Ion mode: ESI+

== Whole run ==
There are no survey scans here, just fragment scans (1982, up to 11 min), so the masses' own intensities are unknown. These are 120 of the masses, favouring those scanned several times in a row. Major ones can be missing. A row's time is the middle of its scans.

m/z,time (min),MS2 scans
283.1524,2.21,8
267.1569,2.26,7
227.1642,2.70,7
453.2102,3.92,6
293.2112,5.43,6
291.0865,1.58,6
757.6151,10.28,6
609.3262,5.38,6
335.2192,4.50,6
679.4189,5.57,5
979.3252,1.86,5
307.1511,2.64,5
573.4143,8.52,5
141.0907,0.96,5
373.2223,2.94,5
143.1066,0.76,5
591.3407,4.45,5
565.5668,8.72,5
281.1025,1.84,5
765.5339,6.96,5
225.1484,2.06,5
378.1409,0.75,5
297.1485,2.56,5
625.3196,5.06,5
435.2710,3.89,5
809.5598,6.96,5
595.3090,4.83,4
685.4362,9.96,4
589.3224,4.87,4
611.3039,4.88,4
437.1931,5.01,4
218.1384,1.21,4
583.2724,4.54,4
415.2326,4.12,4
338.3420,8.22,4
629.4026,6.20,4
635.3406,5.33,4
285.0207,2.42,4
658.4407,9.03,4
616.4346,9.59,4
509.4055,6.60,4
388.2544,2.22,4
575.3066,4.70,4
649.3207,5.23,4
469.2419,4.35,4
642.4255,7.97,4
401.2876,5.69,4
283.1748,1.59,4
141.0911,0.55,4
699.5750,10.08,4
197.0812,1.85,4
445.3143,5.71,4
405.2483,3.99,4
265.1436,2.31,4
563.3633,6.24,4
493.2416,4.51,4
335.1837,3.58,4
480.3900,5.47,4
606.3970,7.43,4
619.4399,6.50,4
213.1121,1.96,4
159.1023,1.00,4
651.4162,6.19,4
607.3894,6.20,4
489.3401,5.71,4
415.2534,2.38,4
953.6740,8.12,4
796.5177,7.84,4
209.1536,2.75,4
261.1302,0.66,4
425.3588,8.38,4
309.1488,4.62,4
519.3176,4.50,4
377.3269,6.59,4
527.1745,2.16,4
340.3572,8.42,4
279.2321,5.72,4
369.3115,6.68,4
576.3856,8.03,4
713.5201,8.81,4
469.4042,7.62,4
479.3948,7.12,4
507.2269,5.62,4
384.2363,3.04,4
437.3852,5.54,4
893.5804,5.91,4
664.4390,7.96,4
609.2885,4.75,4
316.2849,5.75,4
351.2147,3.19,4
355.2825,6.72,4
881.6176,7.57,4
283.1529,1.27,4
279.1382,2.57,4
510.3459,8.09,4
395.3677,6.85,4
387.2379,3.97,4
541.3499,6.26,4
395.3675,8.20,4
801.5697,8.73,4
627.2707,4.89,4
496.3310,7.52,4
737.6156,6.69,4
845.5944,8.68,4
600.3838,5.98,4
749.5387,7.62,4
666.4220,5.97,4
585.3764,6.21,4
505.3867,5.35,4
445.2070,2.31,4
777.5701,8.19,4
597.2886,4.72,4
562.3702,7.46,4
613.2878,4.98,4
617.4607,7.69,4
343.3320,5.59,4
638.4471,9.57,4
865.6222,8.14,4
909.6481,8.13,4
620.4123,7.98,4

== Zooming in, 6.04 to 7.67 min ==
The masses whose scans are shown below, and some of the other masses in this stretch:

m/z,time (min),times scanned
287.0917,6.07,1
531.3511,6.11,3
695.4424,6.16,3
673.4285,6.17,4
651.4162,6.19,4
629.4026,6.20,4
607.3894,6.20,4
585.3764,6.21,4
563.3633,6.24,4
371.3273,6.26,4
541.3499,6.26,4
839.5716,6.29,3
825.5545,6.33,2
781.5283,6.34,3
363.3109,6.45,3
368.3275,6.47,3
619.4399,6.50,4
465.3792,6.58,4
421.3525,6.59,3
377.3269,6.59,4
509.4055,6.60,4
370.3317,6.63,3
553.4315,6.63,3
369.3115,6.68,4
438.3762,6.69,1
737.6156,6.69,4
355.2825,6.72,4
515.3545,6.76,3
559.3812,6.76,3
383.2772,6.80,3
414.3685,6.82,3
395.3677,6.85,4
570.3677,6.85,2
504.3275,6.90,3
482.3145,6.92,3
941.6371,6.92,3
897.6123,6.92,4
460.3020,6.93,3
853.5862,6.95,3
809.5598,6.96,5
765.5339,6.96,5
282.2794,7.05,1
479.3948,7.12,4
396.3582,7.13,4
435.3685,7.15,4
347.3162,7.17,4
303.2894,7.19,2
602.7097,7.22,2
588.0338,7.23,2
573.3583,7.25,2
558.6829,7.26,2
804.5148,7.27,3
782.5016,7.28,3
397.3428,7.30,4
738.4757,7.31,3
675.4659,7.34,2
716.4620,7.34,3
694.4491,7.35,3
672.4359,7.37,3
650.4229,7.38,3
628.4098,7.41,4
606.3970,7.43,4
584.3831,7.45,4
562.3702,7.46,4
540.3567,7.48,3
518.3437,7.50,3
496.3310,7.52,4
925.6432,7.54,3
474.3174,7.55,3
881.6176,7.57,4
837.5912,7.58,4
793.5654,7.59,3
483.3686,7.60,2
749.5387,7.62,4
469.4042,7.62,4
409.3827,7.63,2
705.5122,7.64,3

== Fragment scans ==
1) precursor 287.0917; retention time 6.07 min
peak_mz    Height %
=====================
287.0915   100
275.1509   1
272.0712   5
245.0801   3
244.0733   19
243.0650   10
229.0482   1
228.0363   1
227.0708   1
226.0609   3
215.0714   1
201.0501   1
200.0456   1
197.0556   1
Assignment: [M+H]+ of Lichexanthone (C16H14O5); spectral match. COc1cc(C)c2c(=O)c3c(O)cc(OC)cc3oc2c1.
Peak formulas, by exact mass: 227.0708 C14H11O3+ (C2H4O2 lost) | 229.0482 C13H9O4+ (C3H6O lost) | 243.0650 C14H11O4+ (C2H4O lost) | 244.0733 C14H12O4+• | 245.0801 C14H13O4+ (C2H2O lost) | 287.0915 C16H15O5+ (precursor)

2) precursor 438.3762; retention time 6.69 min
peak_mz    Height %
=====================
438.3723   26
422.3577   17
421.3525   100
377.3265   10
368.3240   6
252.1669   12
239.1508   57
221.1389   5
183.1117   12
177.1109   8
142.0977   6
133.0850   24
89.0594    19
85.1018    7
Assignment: C23H52NO6+; most likely C23H48O6 as [M+NH4]+. No structure assigned. (p = 0.94).
Candidates for C23H48O6 [M+NH4]+, with the chance of each: 2-[2-[2-[2-(2-tridecoxyethoxy)ethoxy]ethoxy]ethoxy]ethanol, CCCCCCCCCCCCCOCCOCCOCCOCCOCCO, p=0.37 | CCCCCCCCCCC(C)COCCOCCOCCOCCOCCO (in silico), p=0.03 | other, p=0.60
Peak formulas, by exact mass: 85.1018 C6H13+ | 377.3265 C21H45O5+ (C2H7NO lost) | 421.3525 C23H49O6+ (NH3 lost)

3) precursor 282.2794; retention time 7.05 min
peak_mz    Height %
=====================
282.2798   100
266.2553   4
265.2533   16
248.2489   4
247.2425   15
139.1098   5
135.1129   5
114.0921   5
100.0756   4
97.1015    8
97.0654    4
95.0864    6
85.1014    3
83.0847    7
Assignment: C18H36NO+; most likely C18H35NO as [M+H]+. No structure assigned. (p = 1.00).
Peak formulas, by exact mass: 83.0847 C6H11+ (C12H25NO lost) | 85.1014 C6H13+ (C12H23NO lost) | 97.0654 C6H9O+ (C12H27N lost) | 97.1015 C7H13+ (C11H23NO lost) | 100.0756 C5H10NO+ (C13H26 lost) | 114.0921 C6H12NO+ (C12H24 lost) | 247.2425 C18H31+ (H2O + NH3 lost) | 265.2533 C18H33O+ (NH3 lost) | 282.2798 C18H36NO+ (precursor)

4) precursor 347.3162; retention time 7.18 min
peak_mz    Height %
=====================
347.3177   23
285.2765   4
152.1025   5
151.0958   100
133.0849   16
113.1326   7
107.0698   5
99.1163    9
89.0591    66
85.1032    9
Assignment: [M+H]+ of C20H42O4; probably 2-[2-(2-tetradecoxyethoxy)ethoxy]ethanol, CCCCCCCCCCCCCCOCCOCCOCCO or a near isomer. (p = 0.72).
Peak formulas, by exact mass: 99.1163 C7H15+ | 107.0698 C4H11O3+ | 113.1326 C8H17+ | 151.0958 C6H15O4+ (C14H28 lost) | 347.3177 C20H43O4+ (precursor)

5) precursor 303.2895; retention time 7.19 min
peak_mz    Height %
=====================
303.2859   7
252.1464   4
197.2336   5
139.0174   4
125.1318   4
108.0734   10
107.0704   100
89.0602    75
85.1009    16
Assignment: [M+H]+ of C18H38O3; a weak lead is 2-(2-tetradecoxyethoxy)ethanol, CCCCCCCCCCCCCCOCCOCCO or something close to it. (p = 0.51).
Peak formulas, by exact mass: 85.1009 C6H13+ | 107.0704 C4H11O3+ (C14H28 lost) | 125.1318 C9H17+ | 303.2859 C18H39O3+ (precursor)

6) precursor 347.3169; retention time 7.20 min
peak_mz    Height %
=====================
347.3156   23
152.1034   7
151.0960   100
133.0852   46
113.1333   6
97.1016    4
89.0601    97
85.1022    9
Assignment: [M+H]+ of C20H42O4; probably 2-[2-(2-tetradecoxyethoxy)ethoxy]ethanol, CCCCCCCCCCCCCCOCCOCCOCCO or a near isomer. (p = 0.73). Likely class: Organooxygen compounds.
Peak formulas, by exact mass: 97.1016 C7H13+ | 151.0960 C6H15O4+ (C14H28 lost) | 347.3156 C20H43O4+ (precursor)

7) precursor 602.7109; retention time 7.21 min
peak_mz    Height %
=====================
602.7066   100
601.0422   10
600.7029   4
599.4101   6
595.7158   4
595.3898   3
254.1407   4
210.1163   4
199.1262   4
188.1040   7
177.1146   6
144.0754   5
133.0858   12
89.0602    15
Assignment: Low-mass fragments fit 133.0858 C6H13O3+, 89.0602 C4H9O2+. Often a marker: 133.0858 (polyethylene glycol unit), 89.0602 (polyethylene glycol unit); isomers are possible. Formula: undetermined. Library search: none.

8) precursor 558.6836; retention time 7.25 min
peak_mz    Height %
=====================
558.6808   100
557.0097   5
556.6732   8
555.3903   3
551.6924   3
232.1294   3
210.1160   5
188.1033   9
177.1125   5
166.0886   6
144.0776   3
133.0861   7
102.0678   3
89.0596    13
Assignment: Low-mass fragments fit 133.0861 C6H13O3+, 89.0596 C4H9O2+. Often a marker: 133.0861 (polyethylene glycol unit), 89.0596 (polyethylene glycol unit); isomers are possible. Formula: undetermined. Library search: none.

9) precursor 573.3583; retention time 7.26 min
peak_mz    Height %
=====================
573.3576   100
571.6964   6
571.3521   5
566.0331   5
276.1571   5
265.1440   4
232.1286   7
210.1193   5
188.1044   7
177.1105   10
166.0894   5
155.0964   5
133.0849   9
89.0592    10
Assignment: Low-mass fragments fit 89.0592 C4H9O2+. Often a marker: 89.0592 (polyethylene glycol unit); isomers are possible. Formula: undetermined. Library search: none.

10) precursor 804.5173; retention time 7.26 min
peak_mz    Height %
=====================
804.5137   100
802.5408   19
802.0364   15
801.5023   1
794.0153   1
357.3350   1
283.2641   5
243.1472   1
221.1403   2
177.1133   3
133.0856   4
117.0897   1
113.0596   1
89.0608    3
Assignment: Low-mass fragments fit 133.0856 C6H13O3+, 113.0596 C6H9O2+. Often a marker: 133.0856 (polyethylene glycol unit); isomers are possible. Formula: undetermined. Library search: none.

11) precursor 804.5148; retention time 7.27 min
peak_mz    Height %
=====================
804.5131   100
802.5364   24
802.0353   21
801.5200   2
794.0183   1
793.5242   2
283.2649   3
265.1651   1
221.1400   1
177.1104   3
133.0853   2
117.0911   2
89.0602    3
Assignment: Low-mass fragments fit 117.0911 C6H13O2+, 89.0602 C4H9O2+. Formula: undetermined. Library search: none.

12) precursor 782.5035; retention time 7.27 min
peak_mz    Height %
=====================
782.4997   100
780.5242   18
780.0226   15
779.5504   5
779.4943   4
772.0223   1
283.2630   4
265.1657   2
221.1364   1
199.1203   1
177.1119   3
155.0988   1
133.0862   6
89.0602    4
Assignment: Low-mass fragments fit 133.0862 C6H13O3+, 89.0602 C4H9O2+. Often a marker: 133.0862 (polyethylene glycol unit), 89.0602 (polyethylene glycol unit); isomers are possible. Formula: undetermined. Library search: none.

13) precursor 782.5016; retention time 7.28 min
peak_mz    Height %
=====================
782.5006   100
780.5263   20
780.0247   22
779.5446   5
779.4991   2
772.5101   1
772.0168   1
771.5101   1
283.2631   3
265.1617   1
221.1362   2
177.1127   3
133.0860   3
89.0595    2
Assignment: Low-mass fragments fit 133.0860 C6H13O3+, 89.0595 C4H9O2+. Formula: undetermined. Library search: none.

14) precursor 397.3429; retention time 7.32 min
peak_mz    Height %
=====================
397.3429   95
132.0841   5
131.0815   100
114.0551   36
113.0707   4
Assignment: C23H45N2O3+; most likely C23H44N2O3 as [M+H]+. No structure assigned. (p = 0.79).
Candidates for C23H44N2O3 [M+H]+, with the chance of each: CCCCCCCCCCCCCCCCCC(=O)NCCN1CCOC1=O (in silico), p=0.16 | other, p=0.84
Peak formulas, by exact mass: 113.0707 C5H9N2O+ | 114.0551 C5H8NO2+ | 131.0815 C5H11N2O2+ | 397.3429 C23H45N2O3+ (precursor)

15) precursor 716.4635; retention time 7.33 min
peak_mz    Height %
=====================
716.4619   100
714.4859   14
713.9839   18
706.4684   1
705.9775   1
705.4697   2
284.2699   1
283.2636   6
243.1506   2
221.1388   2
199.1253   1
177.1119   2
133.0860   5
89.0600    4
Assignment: Tentative composition C34H70NO12S+. A better scan would help confirm this.

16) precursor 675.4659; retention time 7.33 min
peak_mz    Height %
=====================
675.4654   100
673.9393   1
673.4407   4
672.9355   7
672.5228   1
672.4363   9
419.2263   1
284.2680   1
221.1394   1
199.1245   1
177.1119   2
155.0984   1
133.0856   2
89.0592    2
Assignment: Tentative composition C34H68NaO11+.

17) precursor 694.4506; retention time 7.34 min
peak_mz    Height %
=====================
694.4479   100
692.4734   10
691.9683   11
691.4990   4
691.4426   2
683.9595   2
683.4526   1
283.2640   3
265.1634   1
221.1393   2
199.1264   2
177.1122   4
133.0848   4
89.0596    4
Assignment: Low-mass fragments fit 89.0596 C4H9O2+. Often a marker: 89.0596 (polyethylene glycol unit); isomers are possible. Formula: undetermined. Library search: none.

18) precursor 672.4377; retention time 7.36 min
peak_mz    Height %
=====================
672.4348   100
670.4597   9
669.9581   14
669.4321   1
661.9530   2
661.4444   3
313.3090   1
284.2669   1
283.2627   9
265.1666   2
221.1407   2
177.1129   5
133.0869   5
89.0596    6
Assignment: Low-mass fragments fit 89.0596 C4H9O2+. Often a marker: 89.0596 (polyethylene glycol unit); isomers are possible. Formula: undetermined. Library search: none.

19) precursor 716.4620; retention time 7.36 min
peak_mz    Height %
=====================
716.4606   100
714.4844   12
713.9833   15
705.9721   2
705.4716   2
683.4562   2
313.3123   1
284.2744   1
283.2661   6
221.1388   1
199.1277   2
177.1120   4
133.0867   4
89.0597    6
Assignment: Tentative composition C34H70NO12S+. A better scan would help confirm this.

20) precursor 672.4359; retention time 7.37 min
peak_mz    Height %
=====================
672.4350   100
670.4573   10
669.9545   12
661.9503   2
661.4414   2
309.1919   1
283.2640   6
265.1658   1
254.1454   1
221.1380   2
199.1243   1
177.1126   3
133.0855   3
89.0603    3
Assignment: Low-mass fragments fit 133.0855 C6H13O3+, 89.0603 C4H9O2+. Often a marker: 133.0855 (polyethylene glycol unit), 89.0603 (polyethylene glycol unit); isomers are possible. Formula: undetermined. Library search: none.

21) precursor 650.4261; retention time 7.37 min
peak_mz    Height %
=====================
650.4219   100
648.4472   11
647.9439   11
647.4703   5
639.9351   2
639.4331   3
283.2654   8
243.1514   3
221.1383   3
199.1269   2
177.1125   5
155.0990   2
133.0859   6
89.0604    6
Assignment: Low-mass fragments fit 133.0859 C6H13O3+. Often a marker: 133.0859 (polyethylene glycol unit); isomers are possible. Formula: undetermined. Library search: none.

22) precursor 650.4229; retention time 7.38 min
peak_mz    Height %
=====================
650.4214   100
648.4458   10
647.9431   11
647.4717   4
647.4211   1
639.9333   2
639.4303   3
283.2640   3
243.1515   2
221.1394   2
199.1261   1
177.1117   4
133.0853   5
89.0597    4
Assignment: Low-mass fragments fit 89.0597 C4H9O2+. Often a marker: 89.0597 (polyethylene glycol unit); isomers are possible. Formula: undetermined. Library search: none.

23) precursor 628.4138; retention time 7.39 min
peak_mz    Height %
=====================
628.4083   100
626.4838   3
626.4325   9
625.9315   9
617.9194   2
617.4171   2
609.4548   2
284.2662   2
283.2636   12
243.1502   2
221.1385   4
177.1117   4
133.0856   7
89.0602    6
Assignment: Low-mass fragments fit 133.0856 C6H13O3+, 89.0602 C4H9O2+. Often a marker: 133.0856 (polyethylene glycol unit), 89.0602 (polyethylene glycol unit); isomers are possible. Formula: undetermined. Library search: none.

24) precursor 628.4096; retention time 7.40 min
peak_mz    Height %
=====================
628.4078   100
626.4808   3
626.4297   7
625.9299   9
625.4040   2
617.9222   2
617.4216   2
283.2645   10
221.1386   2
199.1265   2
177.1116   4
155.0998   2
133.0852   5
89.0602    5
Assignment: Tentative composition C30H62NO10S+. A better scan would help confirm this.

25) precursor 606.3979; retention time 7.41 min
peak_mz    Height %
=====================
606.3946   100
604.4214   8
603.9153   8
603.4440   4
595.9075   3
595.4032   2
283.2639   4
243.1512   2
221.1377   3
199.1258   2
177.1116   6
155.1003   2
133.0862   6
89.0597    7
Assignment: Low-mass fragments fit 133.0862 C6H13O3+, 89.0597 C4H9O2+. Often a marker: 133.0862 (polyethylene glycol unit), 89.0597 (polyethylene glycol unit); isomers are possible. Formula: undetermined. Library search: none.

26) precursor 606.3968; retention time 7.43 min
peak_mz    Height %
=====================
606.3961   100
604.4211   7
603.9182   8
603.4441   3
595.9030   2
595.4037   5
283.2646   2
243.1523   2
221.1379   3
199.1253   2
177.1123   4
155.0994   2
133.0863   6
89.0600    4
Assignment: Low-mass fragments fit 133.0863 C6H13O3+, 89.0600 C4H9O2+. Often a marker: 133.0863 (polyethylene glycol unit), 89.0600 (polyethylene glycol unit); isomers are possible. Formula: undetermined. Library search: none.

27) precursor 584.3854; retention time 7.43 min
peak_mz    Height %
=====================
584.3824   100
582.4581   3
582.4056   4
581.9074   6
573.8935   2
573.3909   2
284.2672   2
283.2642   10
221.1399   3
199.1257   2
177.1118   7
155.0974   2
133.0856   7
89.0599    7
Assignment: Low-mass fragments fit 133.0856 C6H13O3+, 89.0599 C4H9O2+. Often a marker: 133.0856 (polyethylene glycol unit), 89.0599 (polyethylene glycol unit); isomers are possible. Formula: undetermined. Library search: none.

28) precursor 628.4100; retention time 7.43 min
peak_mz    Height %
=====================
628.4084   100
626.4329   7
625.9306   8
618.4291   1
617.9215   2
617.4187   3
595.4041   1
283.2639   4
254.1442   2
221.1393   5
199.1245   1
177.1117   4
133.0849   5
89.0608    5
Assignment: Tentative composition C30H62NO10S+. A better scan would help confirm this.

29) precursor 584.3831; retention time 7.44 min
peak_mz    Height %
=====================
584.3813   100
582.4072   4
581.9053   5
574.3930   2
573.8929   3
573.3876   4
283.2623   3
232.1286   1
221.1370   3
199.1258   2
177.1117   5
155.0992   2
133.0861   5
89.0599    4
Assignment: Low-mass fragments fit 133.0861 C6H13O3+, 89.0599 C4H9O2+. Often a marker: 133.0861 (polyethylene glycol unit), 89.0599 (polyethylene glycol unit); isomers are possible. Formula: undetermined. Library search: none.

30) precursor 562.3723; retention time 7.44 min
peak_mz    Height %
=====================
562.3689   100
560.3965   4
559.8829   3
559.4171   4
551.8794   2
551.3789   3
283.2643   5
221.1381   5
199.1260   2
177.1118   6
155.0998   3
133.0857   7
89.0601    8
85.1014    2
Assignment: Low-mass fragments fit 133.0857 C6H13O3+, 89.0601 C4H9O2+, 85.1014 C6H13+. Often a marker: 133.0857 (polyethylene glycol unit), 89.0601 (polyethylene glycol unit); isomers are possible. Tentative formulas, best first: C32H52NO7+, score 0.13. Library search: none.

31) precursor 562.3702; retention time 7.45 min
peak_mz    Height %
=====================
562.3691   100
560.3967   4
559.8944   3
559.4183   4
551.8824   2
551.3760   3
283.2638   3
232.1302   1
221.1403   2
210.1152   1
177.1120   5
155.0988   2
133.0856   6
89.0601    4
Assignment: Low-mass fragments fit 133.0856 C6H13O3+, 89.0601 C4H9O2+. Often a marker: 133.0856 (polyethylene glycol unit), 89.0601 (polyethylene glycol unit); isomers are possible. Formula: undetermined. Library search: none.

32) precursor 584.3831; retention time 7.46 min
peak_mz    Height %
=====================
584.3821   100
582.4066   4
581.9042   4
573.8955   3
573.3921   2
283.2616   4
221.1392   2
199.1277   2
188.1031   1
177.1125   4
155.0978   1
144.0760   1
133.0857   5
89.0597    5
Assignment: Low-mass fragments fit 144.0760 C5H10N3O2+, 133.0857 C6H13O3+, 89.0597 C4H9O2+. Often a marker: 133.0857 (polyethylene glycol unit), 89.0597 (polyethylene glycol unit); isomers are possible. Formula: undetermined. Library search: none.

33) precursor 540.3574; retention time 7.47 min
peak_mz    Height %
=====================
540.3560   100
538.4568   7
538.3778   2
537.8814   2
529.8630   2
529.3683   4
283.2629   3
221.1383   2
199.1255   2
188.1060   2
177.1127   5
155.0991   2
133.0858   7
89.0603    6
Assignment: Low-mass fragments fit 133.0858 C6H13O3+, 89.0603 C4H9O2+. Often a marker: 133.0858 (polyethylene glycol unit), 89.0603 (polyethylene glycol unit); isomers are possible. Formula: undetermined. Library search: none.

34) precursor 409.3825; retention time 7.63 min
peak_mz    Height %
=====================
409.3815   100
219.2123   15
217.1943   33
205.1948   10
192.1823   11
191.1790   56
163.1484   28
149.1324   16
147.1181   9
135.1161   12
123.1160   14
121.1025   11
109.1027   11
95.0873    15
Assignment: Composition C30H49+; not identified further. (p = 1.00).
Candidates, with the chance of each: beta-amyrin, CC1(C)CCC2(C)CCC3(C)C(=CCC4C5(C)CCC(O)C(C)(C)C5CCC43C)C2C1 as [M+H-H2O]+, p=0.07 | Dammarenediol II, CC(C)=CCCC(C)(O)C1CCC2(C)C1CCC1C3(C)CCC(O)C(C)(C)C3CCC12C as [M+H-2H2O]+, p=0.06 | other, p=0.87
Peak formulas, by exact mass: 123.1160 C9H15+ | 135.1161 C10H15+ | 149.1324 C11H17+ | 163.1484 C12H19+ | 191.1790 C14H23+ | 205.1948 C15H25+ | 217.1943 C16H25+ (C14H24 lost) | 409.3815 C30H49+ (precursor)

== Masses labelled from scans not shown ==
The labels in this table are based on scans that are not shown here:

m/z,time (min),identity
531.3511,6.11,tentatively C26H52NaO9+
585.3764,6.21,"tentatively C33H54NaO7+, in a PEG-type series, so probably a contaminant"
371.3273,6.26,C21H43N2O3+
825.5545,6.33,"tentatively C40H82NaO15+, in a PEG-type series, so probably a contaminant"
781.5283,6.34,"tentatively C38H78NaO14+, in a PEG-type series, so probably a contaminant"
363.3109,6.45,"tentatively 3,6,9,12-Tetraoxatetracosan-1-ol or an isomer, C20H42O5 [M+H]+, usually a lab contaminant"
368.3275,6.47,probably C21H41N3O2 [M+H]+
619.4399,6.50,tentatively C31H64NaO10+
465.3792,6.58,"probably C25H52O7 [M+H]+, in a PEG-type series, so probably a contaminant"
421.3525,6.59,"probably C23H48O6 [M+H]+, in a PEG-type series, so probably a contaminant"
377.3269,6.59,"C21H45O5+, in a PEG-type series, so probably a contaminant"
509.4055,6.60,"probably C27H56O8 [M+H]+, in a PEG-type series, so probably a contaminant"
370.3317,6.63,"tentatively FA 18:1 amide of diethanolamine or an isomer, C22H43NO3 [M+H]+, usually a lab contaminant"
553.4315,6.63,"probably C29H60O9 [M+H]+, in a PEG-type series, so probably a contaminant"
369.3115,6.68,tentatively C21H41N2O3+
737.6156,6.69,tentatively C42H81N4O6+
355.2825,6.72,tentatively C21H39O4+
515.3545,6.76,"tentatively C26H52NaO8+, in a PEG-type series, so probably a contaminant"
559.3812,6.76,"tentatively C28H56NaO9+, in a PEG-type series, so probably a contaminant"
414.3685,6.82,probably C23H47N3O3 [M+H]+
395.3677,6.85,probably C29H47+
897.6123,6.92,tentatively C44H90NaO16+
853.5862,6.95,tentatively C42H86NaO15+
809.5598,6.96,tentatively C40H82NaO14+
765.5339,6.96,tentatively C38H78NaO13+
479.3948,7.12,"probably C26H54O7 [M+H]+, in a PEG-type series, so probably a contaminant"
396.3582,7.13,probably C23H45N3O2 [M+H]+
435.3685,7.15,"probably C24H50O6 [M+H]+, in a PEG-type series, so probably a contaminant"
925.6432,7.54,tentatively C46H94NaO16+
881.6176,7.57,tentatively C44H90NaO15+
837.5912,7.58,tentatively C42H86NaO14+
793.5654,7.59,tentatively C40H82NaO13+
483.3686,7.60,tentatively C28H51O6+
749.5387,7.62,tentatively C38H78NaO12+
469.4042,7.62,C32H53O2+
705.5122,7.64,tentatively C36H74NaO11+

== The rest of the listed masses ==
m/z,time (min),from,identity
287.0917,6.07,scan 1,"putatively Lichexanthone, C16H14O5 [M+H]+"
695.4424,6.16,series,"probably an ethoxylated polymer, in a series with steps of C2H4O"
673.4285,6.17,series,"probably an ethoxylated polymer, in a series with steps of C2H4O"
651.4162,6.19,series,"probably an ethoxylated polymer, in a series with steps of C2H4O"
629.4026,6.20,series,"probably an ethoxylated polymer, in a series with steps of C2H4O"
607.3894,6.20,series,"probably an ethoxylated polymer, in a series with steps of C2H4O"
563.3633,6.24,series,"probably an ethoxylated polymer, in a series with steps of C2H4O"
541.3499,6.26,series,"probably an ethoxylated polymer, in a series with steps of C2H4O"
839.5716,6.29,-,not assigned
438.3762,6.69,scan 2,probably C23H48O6 [M+NH4]+
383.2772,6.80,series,"probably an ethoxylated polymer, in a series with steps of C2H4O"
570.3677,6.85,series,"probably an ethoxylated polymer, in a series with steps of C2H4O"
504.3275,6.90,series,"probably an ethoxylated polymer, in a series with steps of C2H4O"
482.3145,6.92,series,"probably an ethoxylated polymer, in a series with steps of C2H4O"
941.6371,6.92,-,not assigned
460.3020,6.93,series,"probably an ethoxylated polymer, in a series with steps of C2H4O"
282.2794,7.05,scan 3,probably C18H35NO [M+H]+
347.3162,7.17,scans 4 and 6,"likely 2-[2-(2-tetradecoxyethoxy)ethoxy]ethanol or an isomer, C20H42O4 [M+H]+, usually a lab contaminant"
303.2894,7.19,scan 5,"tentatively 2-(2-tetradecoxyethoxy)ethanol or an isomer, C18H38O3 [M+H]+, usually a lab contaminant"
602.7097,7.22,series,"probably an ethoxylated polymer, in a series with steps of C2H4O"
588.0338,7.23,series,"probably an ethoxylated polymer, in a series with steps of C2H4O"
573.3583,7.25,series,"probably an ethoxylated polymer, in a series with steps of C2H4O"
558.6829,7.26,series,"probably an ethoxylated polymer, in a series with steps of C2H4O"
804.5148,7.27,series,"probably an ethoxylated polymer, in a series with steps of C2H4O"
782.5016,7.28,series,"probably an ethoxylated polymer, in a series with steps of C2H4O"
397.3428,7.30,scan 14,probably C23H44N2O3 [M+H]+
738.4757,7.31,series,"probably an ethoxylated polymer, in a series with steps of C2H4O"
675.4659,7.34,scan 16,tentatively C34H68NaO11+
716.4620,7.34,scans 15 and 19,"tentatively C34H70NO12S+, in a PEG-type series, so probably a contaminant"
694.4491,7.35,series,"probably an ethoxylated polymer, in a series with steps of C2H4O"
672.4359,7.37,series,"probably an ethoxylated polymer, in a series with steps of C2H4O"
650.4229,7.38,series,"probably an ethoxylated polymer, in a series with steps of C2H4O"
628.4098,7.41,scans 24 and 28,"tentatively C30H62NO10S+, in a PEG-type series, so probably a contaminant"
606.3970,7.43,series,"probably an ethoxylated polymer, in a series with steps of C2H4O"
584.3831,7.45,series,"probably an ethoxylated polymer, in a series with steps of C2H4O"
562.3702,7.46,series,"probably an ethoxylated polymer, in a series with steps of C2H4O"
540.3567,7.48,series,"probably an ethoxylated polymer, in a series with steps of C2H4O"
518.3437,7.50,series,"probably an ethoxylated polymer, in a series with steps of C2H4O"
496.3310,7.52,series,"probably an ethoxylated polymer, in a series with steps of C2H4O"
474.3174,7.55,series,"probably an ethoxylated polymer, in a series with steps of C2H4O"
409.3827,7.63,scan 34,C30H49+